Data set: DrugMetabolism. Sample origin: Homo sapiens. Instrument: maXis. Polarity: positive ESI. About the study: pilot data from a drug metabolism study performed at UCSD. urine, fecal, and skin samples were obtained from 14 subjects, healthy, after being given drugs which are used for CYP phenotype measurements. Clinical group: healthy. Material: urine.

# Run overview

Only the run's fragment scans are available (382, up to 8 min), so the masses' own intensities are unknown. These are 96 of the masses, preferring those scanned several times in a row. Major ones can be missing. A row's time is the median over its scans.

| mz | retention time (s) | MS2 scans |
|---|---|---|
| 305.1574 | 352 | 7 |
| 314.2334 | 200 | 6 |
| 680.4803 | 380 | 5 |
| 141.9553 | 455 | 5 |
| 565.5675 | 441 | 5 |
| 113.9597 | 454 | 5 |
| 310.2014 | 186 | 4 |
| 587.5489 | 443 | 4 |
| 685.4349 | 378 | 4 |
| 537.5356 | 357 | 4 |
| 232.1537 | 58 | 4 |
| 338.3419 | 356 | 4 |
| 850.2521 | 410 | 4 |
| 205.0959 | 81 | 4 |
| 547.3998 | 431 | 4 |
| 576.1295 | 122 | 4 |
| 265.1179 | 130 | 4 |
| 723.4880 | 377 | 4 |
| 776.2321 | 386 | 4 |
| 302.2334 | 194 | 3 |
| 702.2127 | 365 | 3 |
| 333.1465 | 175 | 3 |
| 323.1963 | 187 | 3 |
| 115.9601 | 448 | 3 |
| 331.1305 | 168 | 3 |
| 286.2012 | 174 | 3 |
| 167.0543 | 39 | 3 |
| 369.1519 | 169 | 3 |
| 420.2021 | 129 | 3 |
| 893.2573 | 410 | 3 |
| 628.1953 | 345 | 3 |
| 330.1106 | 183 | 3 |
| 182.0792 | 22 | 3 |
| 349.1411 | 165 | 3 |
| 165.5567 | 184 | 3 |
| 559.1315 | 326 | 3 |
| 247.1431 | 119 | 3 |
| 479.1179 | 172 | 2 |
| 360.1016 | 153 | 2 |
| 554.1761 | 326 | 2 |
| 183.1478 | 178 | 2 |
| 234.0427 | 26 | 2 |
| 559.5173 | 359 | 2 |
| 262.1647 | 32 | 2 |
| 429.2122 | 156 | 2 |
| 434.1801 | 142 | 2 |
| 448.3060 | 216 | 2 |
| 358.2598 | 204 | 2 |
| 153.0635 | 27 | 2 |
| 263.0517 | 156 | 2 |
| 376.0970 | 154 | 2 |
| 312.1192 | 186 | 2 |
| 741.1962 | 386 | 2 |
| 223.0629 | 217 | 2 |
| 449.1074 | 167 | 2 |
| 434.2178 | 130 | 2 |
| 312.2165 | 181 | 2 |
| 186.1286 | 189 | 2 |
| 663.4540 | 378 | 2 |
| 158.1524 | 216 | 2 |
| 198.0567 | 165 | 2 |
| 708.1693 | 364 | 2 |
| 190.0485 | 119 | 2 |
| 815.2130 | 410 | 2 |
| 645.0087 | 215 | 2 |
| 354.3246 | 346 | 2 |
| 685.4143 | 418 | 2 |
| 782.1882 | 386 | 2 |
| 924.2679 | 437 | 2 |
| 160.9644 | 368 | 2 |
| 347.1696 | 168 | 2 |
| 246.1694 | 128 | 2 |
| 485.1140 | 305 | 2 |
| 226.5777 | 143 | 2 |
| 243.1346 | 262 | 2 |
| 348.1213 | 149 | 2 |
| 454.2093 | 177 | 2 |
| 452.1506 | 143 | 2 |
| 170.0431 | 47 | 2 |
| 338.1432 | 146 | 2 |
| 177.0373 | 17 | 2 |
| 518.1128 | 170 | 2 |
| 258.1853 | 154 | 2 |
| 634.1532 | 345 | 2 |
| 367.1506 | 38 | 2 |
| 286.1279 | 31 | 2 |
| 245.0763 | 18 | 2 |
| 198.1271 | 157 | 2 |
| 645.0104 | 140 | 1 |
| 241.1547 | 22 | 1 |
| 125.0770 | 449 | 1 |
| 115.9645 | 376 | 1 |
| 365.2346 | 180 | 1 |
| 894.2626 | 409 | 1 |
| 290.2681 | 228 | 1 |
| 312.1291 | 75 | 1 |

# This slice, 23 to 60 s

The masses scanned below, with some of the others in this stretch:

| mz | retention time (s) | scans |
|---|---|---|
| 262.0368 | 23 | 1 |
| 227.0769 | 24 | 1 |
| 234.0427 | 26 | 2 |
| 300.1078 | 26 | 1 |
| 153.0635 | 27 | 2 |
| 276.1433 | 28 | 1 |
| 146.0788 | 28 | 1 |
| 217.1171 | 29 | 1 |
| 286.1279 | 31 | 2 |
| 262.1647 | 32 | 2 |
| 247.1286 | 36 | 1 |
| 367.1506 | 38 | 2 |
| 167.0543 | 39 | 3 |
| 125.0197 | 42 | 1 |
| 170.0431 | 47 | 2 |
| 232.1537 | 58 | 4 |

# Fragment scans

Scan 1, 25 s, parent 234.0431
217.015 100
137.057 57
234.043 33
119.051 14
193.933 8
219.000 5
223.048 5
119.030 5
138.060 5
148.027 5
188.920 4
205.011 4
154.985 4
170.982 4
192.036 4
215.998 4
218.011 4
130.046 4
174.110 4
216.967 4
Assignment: The ion is C8H12NO5S+. This scan alone may not settle the call. Confidence 0.96.
Annotated peaks:
119.051: C5H11OS+
217.015: C8H9O5S+ loss of NH3
218.011: C7H8NO5S+ loss of CH4
234.043: C8H12NO5S+ precursor

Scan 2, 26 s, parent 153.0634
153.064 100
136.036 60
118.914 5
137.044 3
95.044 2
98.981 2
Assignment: Tentative composition C5H10N2NaO2+. This scan alone may not settle the call. Confidence 0.79.
Annotated peaks:
136.036: C5H7NNaO2+ loss of NH3
153.064: C5H10N2NaO2+ precursor

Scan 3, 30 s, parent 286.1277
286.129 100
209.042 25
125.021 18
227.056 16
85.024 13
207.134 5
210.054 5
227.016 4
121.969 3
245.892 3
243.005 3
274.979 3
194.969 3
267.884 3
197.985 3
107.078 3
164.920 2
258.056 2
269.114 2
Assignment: The ion is C13H20NO6+. This scan alone may not settle the call. Confidence 0.97.
Annotated peaks:
125.021: C6H5O3+
209.042: C10H9O5+
227.056: C10H11O6+ loss of C3H9N
286.129: C13H20NO6+ precursor

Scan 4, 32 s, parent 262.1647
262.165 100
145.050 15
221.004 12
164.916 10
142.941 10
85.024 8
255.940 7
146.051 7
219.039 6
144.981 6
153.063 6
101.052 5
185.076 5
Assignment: Tentative composition C12H24NO5+. This scan alone may not settle the call.

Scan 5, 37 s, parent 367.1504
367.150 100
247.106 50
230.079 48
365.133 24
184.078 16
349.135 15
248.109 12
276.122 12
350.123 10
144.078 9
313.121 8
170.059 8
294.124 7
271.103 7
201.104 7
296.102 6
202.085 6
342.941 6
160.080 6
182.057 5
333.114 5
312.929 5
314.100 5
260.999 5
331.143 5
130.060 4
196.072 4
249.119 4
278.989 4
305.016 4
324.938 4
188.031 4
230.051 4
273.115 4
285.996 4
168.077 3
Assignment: Tentatively Tryptophan 2-C-mannoside, NC(Cc1c(C2OC(CO)C(O)C(O)C2O)[nH]c2ccccc12)C(=O)O or a related isomer (C17H22N2O7, [M+H]+). Confidence 0.61.
Possible structures for C17H22N2O7 [M+H]+ (probability):
0.47 Tryptophan 2-C-mannoside, NC(Cc1c(C2OC(CO)C(O)C(O)C2O)[nH]c2ccccc12)C(=O)O
0.53 not listed
Annotated peaks:
144.078: C10H10N+
170.059: C11H8NO+
202.085: C12H12NO2+
230.079: C13H12NO3+
247.106: C13H15N2O3+
276.122: C15H18NO4+ loss of C2H5NO3
314.100: C17H16NO5+ loss of 2 H2O + NH3
349.135: C17H21N2O6+ loss of H2O
350.123: C17H20NO7+ loss of NH3
367.150: C17H23N2O7+ precursor

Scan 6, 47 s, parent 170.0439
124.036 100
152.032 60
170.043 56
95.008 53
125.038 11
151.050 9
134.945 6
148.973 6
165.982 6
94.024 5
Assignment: The ion is C7H8NO4+. This scan alone may not settle the call.

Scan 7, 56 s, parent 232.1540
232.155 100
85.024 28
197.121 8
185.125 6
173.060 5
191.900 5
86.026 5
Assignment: The ion is C11H22NO4+. This scan alone may not settle the call.

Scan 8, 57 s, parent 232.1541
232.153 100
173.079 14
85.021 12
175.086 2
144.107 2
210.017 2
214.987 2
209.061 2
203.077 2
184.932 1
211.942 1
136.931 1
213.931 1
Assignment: Tentative composition C11H22NO4+.

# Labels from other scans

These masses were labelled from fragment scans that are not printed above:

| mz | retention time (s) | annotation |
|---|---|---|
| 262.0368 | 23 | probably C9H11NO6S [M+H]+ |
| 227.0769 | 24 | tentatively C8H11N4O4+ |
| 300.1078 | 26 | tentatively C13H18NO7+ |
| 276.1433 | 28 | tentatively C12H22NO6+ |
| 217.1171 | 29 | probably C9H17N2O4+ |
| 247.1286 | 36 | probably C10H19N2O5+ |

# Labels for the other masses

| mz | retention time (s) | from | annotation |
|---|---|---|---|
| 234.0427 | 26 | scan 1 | probably C8H12NO5S+ |
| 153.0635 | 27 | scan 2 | tentatively C5H10N2NaO2+ |
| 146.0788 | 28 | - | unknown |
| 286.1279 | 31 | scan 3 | probably C13H20NO6+ |
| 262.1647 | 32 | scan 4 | tentatively C12H24NO5+ |
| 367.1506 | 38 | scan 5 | tentatively Tryptophan 2-C-mannoside or an isomer, C17H22N2O7 [M+H]+ |
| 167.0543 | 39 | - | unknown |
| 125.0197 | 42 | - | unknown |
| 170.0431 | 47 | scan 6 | probably C7H8NO4+ |
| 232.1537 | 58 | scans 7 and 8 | probably C11H22NO4+ |